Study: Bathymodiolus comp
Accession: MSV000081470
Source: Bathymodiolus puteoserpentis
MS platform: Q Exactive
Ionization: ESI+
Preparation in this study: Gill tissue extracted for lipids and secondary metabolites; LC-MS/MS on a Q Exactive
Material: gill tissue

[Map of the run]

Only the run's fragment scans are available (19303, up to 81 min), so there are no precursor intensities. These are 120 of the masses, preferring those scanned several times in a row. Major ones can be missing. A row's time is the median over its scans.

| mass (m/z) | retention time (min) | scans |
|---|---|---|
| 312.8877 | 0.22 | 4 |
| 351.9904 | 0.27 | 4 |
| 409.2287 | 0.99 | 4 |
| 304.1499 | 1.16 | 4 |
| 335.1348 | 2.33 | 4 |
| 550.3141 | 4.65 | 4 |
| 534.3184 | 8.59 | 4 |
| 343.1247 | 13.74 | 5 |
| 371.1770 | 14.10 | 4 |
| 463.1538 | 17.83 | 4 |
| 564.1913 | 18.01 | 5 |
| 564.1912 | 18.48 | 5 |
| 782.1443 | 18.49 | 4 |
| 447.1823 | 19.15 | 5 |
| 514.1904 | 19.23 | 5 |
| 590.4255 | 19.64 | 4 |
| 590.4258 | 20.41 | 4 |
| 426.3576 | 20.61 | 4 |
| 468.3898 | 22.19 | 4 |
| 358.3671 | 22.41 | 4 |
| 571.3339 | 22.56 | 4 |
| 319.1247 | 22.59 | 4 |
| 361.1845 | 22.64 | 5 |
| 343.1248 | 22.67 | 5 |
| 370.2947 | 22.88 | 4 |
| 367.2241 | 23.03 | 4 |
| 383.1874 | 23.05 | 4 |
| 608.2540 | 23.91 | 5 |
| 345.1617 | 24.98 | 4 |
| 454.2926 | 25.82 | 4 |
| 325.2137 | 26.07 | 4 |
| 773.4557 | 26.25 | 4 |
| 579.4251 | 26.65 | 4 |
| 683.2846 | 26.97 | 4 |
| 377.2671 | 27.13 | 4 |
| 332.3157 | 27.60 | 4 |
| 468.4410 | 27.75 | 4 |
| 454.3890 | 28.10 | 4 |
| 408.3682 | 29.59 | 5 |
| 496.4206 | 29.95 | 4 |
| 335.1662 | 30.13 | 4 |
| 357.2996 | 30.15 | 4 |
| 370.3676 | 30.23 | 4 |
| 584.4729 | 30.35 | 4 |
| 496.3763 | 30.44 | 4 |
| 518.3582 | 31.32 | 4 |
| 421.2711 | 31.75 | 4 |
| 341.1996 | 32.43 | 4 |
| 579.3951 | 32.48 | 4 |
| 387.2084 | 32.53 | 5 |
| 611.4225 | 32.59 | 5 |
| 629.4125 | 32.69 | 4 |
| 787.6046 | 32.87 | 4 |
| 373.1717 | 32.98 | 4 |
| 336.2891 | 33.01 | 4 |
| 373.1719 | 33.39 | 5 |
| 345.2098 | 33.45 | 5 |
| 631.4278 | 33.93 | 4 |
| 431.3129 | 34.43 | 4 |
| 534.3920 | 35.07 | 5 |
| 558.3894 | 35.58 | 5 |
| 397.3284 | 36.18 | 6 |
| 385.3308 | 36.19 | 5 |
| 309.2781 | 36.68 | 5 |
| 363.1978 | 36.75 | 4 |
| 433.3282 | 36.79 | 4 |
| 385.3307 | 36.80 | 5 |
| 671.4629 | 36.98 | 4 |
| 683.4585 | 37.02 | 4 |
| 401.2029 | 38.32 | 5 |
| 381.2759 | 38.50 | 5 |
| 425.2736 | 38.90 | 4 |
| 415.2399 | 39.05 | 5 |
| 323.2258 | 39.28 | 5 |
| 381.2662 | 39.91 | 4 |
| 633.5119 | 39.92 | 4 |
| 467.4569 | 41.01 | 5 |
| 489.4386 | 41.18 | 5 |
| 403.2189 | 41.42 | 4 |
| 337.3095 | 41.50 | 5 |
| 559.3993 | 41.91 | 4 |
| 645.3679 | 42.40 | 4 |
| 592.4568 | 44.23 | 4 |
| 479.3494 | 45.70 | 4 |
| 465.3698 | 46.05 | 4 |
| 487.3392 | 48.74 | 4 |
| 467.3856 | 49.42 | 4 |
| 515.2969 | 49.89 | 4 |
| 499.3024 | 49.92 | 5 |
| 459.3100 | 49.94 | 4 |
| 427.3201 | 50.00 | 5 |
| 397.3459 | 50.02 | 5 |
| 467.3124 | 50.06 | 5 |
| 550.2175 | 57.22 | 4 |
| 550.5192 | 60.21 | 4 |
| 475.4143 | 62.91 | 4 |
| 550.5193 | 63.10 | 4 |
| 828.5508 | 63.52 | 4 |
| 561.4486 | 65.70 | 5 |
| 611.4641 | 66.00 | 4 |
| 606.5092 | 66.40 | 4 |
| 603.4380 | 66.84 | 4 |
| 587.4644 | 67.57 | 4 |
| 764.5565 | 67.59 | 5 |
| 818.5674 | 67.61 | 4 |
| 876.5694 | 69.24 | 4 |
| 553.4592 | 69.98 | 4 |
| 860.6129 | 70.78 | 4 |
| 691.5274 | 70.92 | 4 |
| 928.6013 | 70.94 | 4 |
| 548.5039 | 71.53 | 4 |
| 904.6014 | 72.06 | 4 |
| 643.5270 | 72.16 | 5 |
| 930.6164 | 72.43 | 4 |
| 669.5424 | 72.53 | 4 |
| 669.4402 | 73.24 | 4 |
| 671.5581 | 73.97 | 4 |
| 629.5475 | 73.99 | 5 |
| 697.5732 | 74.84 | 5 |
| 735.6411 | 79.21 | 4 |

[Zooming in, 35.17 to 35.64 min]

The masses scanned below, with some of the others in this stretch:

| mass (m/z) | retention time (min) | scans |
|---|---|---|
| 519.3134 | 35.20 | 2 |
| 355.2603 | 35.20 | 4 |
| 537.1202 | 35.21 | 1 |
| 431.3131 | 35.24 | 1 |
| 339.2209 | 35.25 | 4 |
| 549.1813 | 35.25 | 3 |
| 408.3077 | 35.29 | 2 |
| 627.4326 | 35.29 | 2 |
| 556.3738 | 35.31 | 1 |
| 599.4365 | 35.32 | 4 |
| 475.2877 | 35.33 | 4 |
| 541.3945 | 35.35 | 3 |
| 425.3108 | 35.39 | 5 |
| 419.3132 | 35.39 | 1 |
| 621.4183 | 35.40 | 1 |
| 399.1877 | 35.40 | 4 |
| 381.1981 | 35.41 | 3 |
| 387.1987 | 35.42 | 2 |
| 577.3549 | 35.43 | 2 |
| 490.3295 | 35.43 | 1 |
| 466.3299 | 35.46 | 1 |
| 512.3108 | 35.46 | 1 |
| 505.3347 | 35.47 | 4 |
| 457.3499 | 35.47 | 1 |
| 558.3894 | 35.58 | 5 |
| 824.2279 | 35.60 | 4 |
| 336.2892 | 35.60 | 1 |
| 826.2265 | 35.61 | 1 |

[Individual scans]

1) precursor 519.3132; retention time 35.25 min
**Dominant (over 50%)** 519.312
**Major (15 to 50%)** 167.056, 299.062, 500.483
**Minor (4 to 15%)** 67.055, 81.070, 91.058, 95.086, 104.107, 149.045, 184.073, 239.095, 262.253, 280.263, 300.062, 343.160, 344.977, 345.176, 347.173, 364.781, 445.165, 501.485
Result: Reads as siloxane background ion. This scan alone may not settle the call.

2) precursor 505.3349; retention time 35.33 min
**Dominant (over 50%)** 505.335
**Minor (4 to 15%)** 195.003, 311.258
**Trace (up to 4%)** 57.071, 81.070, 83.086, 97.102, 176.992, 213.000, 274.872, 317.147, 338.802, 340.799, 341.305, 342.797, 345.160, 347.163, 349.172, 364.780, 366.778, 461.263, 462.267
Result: Tentative composition C24H50NaO9+. Another ion of the same compound would help confirm this.

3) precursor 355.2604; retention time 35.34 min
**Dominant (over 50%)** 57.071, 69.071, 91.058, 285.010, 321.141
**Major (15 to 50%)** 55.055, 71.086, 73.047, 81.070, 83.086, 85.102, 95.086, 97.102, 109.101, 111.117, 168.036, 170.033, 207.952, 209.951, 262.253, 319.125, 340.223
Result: Fragments with one fitting formula: 111.117 C8H15+, 109.101 C8H13+, 97.102 C7H13+, 95.086 C7H11+, 85.102 C6H13+, 83.086 C6H11+, 81.070 C6H9+, 71.086 C5H11+, 69.071 C5H9+, 55.055 C4H7+.

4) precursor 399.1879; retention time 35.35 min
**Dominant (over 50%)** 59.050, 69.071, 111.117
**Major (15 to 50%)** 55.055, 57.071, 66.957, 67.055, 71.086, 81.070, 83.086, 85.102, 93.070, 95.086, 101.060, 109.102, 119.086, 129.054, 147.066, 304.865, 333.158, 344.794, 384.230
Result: Fragments with one fitting formula: 147.066 C6H11O4+, 119.086 C9H11+, 111.117 C8H15+, 109.102 C8H13+, 101.060 C5H9O2+, 95.086 C7H11+, 93.070 C7H9+, 85.102 C6H13+, 83.086 C6H11+, 81.070 C6H9+, 71.086 C5H11+, 69.071 C5H9+, 67.055 C5H7+.

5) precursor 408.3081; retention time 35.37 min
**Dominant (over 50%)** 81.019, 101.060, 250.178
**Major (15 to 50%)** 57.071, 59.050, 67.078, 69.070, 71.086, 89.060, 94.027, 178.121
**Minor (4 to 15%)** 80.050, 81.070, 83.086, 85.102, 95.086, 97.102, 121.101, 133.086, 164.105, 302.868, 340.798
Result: Fragments with one fitting formula: 133.086 C6H13O3+, 121.101 C9H13+, 101.060 C5H9O2+, 97.102 C7H13+, 95.086 C7H11+, 89.060 C4H9O2+, 85.102 C6H13+, 83.086 C6H11+, 81.070 C6H9+, 80.050 C5H6N+, 71.086 C5H11+, 69.070 C5H9+, 57.071 C4H9+. Often a marker: 89.060 (polyethylene glycol unit); isomers are possible.

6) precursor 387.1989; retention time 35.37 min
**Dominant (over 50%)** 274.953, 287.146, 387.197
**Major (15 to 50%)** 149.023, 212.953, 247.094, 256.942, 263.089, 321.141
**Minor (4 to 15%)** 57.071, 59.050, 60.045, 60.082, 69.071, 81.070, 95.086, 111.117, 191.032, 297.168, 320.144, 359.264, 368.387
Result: Fragments with one fitting formula: 149.023 C8H5O3+, 111.117 C8H15+, 95.086 C7H11+, 81.070 C6H9+, 69.071 C5H9+, 60.045 C2H6NO+, 57.071 C4H9+. Often a marker: 149.023 (phthalate); isomers are possible.

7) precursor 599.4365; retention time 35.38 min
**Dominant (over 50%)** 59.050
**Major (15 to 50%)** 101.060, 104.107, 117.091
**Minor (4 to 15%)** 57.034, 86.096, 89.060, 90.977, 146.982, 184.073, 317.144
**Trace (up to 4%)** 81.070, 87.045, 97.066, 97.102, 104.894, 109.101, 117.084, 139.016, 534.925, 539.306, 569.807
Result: [M+H]+ of C30H62O11; a weak lead is CC(O)COC(C)COC(C)COC(C)COC(C)COCC(C)OCC(C)OCC(C)OCC(C)OCC(C)O or something close to it. Class: Organooxygen compounds.
Peak formulas, by exact mass: 57.034 C3H5O+; 59.050 C3H7O+; 89.060 C4H9O2+; 101.060 C5H9O2+; 117.091 C6H13O2+; 317.144 C11H25O10+

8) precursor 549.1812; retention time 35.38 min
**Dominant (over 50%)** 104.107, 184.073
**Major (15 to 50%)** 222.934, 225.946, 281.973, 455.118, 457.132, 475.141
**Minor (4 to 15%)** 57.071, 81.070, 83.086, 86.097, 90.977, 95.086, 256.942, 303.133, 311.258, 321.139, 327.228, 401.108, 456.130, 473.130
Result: Fragments with one fitting formula: 104.107 C5H14NO+, 95.086 C7H11+, 86.097 C5H12N+, 83.086 C6H11+, 81.070 C6H9+. Often a marker: 104.107 (choline); isomers are possible.

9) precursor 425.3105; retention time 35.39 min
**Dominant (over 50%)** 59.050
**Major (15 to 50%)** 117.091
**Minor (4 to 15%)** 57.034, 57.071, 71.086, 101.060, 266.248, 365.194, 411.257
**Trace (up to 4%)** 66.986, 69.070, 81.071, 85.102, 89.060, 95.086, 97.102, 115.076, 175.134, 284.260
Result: Likely PPG (7), CC(O)COC(C)COC(C)COC(C)COC(C)COC(C)COC(C)CO (C21H44O8, [M+H]+). Class: Organooxygen compounds.
Candidates for C21H44O8 [M+H]+, with the chance of each: 0.71 PPG (7), CC(O)COC(C)COC(C)COC(C)COC(C)COC(C)COC(C)CO; 0.29 something else
Peak formulas, by exact mass: 57.034 C3H5O+; 57.071 C4H9+; 59.050 C3H7O+; 71.086 C5H11+; 101.060 C5H9O2+; 117.091 C6H13O2+

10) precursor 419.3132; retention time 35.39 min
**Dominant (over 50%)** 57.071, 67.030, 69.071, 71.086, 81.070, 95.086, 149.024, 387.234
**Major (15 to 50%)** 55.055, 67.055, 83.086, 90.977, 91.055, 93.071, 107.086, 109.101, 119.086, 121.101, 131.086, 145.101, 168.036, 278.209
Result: Likely formula C24H44O4 ([M+Na]+, ion C24H44NaO4+). This scan alone may not settle the call.
Peak formulas, by exact mass: 55.055 C4H7+; 57.071 C4H9+; 67.055 C5H7+; 69.071 C5H9+; 71.086 C5H11+; 81.070 C6H9+; 83.086 C6H11+; 91.055 C7H7+; 93.071 C7H9+; 95.086 C7H11+; 107.086 C8H11+; 109.101 C8H13+; 119.086 C9H11+; 121.101 C9H13+; 131.086 C10H11+; 145.101 C11H13+

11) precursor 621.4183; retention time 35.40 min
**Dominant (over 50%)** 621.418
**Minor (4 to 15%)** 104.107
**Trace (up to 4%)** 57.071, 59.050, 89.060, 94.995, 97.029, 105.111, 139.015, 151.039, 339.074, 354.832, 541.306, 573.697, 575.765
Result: The ion is C30H62NaO11+. Another ion of the same compound would help confirm this.

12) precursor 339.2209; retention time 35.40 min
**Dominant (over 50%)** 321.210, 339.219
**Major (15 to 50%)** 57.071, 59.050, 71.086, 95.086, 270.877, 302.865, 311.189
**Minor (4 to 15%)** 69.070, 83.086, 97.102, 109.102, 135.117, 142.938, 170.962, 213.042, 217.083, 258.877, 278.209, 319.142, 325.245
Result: Fragments with one fitting formula: 135.117 C10H15+, 109.102 C8H13+, 97.102 C7H13+, 95.086 C7H11+, 83.086 C6H11+, 71.086 C5H11+, 69.070 C5H9+.

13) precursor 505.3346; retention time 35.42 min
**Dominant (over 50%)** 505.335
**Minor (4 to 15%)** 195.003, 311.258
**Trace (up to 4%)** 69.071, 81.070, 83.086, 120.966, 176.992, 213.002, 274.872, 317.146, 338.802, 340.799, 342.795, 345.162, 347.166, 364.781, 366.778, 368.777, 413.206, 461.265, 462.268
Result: The ion is C24H50NaO9+. Another ion of the same compound would help confirm this.

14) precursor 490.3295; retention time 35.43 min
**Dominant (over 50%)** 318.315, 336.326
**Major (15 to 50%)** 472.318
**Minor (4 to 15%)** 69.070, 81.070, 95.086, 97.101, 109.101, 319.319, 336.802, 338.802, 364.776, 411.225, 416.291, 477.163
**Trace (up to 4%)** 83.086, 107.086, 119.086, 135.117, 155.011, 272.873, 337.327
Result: A weak lead: LPE O-20:3, C25H48NO6P, [M+H]+.
Peak formulas, by exact mass: 69.070 C5H9+; 81.070 C6H9+; 95.086 C7H11+; 97.101 C7H13+; 109.101 C8H13+; 318.315 C22H40N+; 472.318 C25H47NO5P+

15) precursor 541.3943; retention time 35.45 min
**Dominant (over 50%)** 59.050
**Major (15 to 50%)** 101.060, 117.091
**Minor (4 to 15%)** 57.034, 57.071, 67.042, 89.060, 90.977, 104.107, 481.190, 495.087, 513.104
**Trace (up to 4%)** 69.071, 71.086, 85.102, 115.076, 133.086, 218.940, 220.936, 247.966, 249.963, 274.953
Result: Tentatively PPG (9), CC(O)COC(C)COC(C)COC(C)COC(C)COC(C)COC(C)COC(C)COC(C)CO (C27H56O10, [M+H]+). Class: Organooxygen compounds.
Candidates for C27H56O10 [M+H]+, with the chance of each: 0.60 PPG (9), CC(O)COC(C)COC(C)COC(C)COC(C)COC(C)COC(C)COC(C)COC(C)CO; 0.40 something else
Peak formulas, by exact mass: 57.034 C3H5O+; 57.071 C4H9+; 59.050 C3H7O+; 89.060 C4H9O2+; 101.060 C5H9O2+; 117.091 C6H13O2+

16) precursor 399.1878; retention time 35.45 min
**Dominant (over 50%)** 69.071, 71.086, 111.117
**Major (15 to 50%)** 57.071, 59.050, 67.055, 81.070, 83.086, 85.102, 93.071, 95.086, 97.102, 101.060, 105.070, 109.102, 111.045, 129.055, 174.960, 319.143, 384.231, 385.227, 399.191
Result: Fragments with one fitting formula: 129.055 C6H9O3+, 111.117 C8H15+, 111.045 C6H7O2+, 109.102 C8H13+, 105.070 C8H9+, 101.060 C5H9O2+, 97.102 C7H13+, 95.086 C7H11+, 93.071 C7H9+, 85.102 C6H13+, 83.086 C6H11+, 81.070 C6H9+, 71.086 C5H11+, 69.071 C5H9+, 67.055 C5H7+.

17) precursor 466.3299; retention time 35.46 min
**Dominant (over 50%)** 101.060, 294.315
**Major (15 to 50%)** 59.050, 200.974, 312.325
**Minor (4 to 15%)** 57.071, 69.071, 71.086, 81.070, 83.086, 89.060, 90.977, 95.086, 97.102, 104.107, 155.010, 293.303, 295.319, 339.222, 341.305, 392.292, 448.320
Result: Likely formula C23H48NO6P ([M+H]+, ion C23H49NO6P+). Class: Glycerophospholipids.
Peak formulas, by exact mass: 57.071 C4H9+; 59.050 C3H7O+; 69.071 C5H9+; 71.086 C5H11+; 81.070 C6H9+; 83.086 C6H11+; 95.086 C7H11+; 97.102 C7H13+; 101.060 C5H9O2+; 104.107 C5H14NO+; 155.010 C3H8O5P+; 294.315 C20H40N+; 341.305 C21H41O3+; 448.320 C23H47NO5P+

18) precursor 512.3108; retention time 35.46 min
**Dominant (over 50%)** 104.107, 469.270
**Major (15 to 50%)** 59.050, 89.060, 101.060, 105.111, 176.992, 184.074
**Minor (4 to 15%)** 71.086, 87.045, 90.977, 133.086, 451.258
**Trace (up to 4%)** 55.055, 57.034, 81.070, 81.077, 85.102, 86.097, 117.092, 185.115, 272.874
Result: Likely formula C25H48NO6P ([M+Na]+, ion C25H48NNaO6P+). Class: Glycerophospholipids.
Candidates for C25H48NO6P [M+Na]+, with the chance of each: 0.57 CCCCCCCCC=CCCCCCCCCC#COCC(O)COP(=O)(O)OCCN; 0.43 something else
Peak formulas, by exact mass: 59.050 C3H7O+; 71.086 C5H11+; 87.045 C4H7O2+; 101.060 C5H9O2+; 104.107 C5H14NO+; 176.992 C3H7NaO5P+; 451.258 C23H41NaO5P+; 469.270 C23H43NaO6P+

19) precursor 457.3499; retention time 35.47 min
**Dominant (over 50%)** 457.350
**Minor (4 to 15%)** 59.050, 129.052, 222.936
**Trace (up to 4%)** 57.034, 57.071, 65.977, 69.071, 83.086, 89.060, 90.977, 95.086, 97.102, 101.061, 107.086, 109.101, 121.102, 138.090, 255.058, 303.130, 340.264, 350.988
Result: Fragments with one fitting formula: 121.102 C9H13+, 109.101 C8H13+, 107.086 C8H11+, 95.086 C7H11+, 89.060 C4H9O2+, 83.086 C6H11+, 69.071 C5H9+, 57.071 C4H9+, 57.034 C3H5O+. Often a marker: 89.060 (polyethylene glycol unit); isomers are possible.

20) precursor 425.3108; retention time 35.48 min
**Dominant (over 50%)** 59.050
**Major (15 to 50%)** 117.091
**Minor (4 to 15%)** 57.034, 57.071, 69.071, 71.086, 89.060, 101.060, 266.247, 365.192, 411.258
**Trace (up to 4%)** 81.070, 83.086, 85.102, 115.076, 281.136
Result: Likely PPG (7), CC(O)COC(C)COC(C)COC(C)COC(C)COC(C)COC(C)CO (C21H44O8, [M+H]+). Class: Organooxygen compounds.
Candidates for C21H44O8 [M+H]+, with the chance of each: 0.70 PPG (7), CC(O)COC(C)COC(C)COC(C)COC(C)COC(C)COC(C)CO; 0.30 something else
Peak formulas, by exact mass: 57.034 C3H5O+; 57.071 C4H9+; 59.050 C3H7O+; 69.071 C5H9+; 71.086 C5H11+; 89.060 C4H9O2+; 101.060 C5H9O2+; 117.091 C6H13O2+

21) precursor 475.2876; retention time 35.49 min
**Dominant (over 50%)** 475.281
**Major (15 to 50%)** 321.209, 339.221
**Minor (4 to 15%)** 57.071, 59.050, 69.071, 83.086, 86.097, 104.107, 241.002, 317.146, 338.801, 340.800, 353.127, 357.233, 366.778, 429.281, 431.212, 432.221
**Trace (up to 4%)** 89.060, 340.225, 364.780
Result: Fragments with one fitting formula: 104.107 C5H14NO+, 89.060 C4H9O2+, 86.097 C5H12N+, 83.086 C6H11+, 69.071 C5H9+, 59.050 C3H7O+, 57.071 C4H9+.

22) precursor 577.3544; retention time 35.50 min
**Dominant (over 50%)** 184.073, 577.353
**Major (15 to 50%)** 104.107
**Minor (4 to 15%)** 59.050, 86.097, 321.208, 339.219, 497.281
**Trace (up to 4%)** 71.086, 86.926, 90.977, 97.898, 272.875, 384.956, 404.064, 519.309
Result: Fragments with one fitting formula: 104.107 C5H14NO+, 86.097 C5H12N+. Often a marker: 104.107 (choline); isomers are possible.

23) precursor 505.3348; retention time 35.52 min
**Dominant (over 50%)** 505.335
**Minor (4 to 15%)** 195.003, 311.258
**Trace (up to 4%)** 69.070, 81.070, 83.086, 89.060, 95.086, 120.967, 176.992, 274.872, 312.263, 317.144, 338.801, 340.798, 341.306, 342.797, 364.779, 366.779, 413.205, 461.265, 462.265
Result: The ion is C24H50NaO9+. Another ion of the same compound would help confirm this.

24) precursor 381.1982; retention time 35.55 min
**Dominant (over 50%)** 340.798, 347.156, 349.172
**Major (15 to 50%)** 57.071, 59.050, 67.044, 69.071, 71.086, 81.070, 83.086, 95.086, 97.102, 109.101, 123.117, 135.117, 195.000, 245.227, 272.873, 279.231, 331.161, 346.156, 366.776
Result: Neutral losses: CH4O to 349.172. Fragments with one fitting formula: 135.117 C10H15+, 123.117 C9H15+, 109.101 C8H13+, 97.102 C7H13+, 95.086 C7H11+, 83.086 C6H11+, 81.070 C6H9+, 71.086 C5H11+, 69.071 C5H9+, 59.050 C3H7O+.

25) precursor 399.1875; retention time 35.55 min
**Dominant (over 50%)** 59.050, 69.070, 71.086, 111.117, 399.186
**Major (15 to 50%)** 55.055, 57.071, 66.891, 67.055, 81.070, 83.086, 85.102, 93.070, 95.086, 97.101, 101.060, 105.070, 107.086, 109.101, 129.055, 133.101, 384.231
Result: Fragments with one fitting formula: 133.101 C10H13+, 129.055 C6H9O3+, 111.117 C8H15+, 109.101 C8H13+, 107.086 C8H11+, 105.070 C8H9+, 101.060 C5H9O2+, 97.101 C7H13+, 95.086 C7H11+, 93.070 C7H9+, 85.102 C6H13+, 83.086 C6H11+, 81.070 C6H9+, 71.086 C5H11+, 69.070 C5H9+, 67.055 C5H7+, 55.055 C4H7+. Ranked ion formulas (unconfirmed): C17H27N4O7+, score 0.11.

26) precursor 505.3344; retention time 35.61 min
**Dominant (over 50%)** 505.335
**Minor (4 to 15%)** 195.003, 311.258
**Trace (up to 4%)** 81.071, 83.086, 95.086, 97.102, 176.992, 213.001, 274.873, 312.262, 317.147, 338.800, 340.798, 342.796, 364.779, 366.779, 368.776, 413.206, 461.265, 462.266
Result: The ion is C24H50NaO9+. Another ion of the same compound would help confirm this.

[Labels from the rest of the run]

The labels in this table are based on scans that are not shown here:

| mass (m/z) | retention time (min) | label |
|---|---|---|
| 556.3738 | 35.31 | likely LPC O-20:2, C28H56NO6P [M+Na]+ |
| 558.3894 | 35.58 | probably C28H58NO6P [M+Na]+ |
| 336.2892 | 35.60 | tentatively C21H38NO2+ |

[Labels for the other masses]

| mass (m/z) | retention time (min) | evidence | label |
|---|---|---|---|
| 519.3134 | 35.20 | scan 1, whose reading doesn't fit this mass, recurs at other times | unknown (perhaps background, or a peak's tail) |
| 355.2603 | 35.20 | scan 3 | unknown |
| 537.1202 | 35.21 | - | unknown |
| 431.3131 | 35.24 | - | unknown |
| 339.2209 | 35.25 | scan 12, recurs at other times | unknown (perhaps background, or a peak's tail) |
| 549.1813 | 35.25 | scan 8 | unknown |
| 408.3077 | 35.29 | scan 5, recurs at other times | unknown (perhaps background, or a peak's tail) |
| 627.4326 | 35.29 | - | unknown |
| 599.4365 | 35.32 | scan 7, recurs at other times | tentatively CC(O)COC(C)COC(C)COC(C)COC(C)COCC(C)OCC(C)OCC(C)OCC(C)OCC(C)O or an isomer, C30H62O11 [M+H]+, usually a lab contaminant (perhaps background, or a peak's tail) |
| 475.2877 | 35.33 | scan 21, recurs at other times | unknown (perhaps background, or a peak's tail) |
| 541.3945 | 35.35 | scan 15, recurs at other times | tentatively PPG (9), C27H56O10 [M+H]+, usually a lab contaminant (perhaps background, or a peak's tail) |
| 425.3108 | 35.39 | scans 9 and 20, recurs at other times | likely PPG (7), C21H44O8 [M+H]+, usually a lab contaminant (perhaps background, or a peak's tail) |
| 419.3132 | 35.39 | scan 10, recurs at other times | probably C24H44O4 [M+Na]+ (perhaps background, or a peak's tail) |
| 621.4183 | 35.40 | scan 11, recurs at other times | probably C30H62NaO11+ (perhaps background, or a peak's tail) |
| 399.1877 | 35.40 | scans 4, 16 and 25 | unknown |
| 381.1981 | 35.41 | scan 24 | unknown |
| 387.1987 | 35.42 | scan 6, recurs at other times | unknown (perhaps background, or a peak's tail) |
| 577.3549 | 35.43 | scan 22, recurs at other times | unknown (perhaps background, or a peak's tail) |
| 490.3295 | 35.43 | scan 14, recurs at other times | tentatively LPE O-20:3, C25H48NO6P [M+H]+ (perhaps background, or a peak's tail) |
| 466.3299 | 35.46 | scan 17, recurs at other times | probably C23H48NO6P [M+H]+ (perhaps background, or a peak's tail) |
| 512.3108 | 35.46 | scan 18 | probably C25H48NO6P [M+Na]+ |
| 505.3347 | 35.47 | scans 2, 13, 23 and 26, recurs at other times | tentatively C24H50NaO9+ (perhaps background, or a peak's tail) |
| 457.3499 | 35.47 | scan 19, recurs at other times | unknown (perhaps background, or a peak's tail) |
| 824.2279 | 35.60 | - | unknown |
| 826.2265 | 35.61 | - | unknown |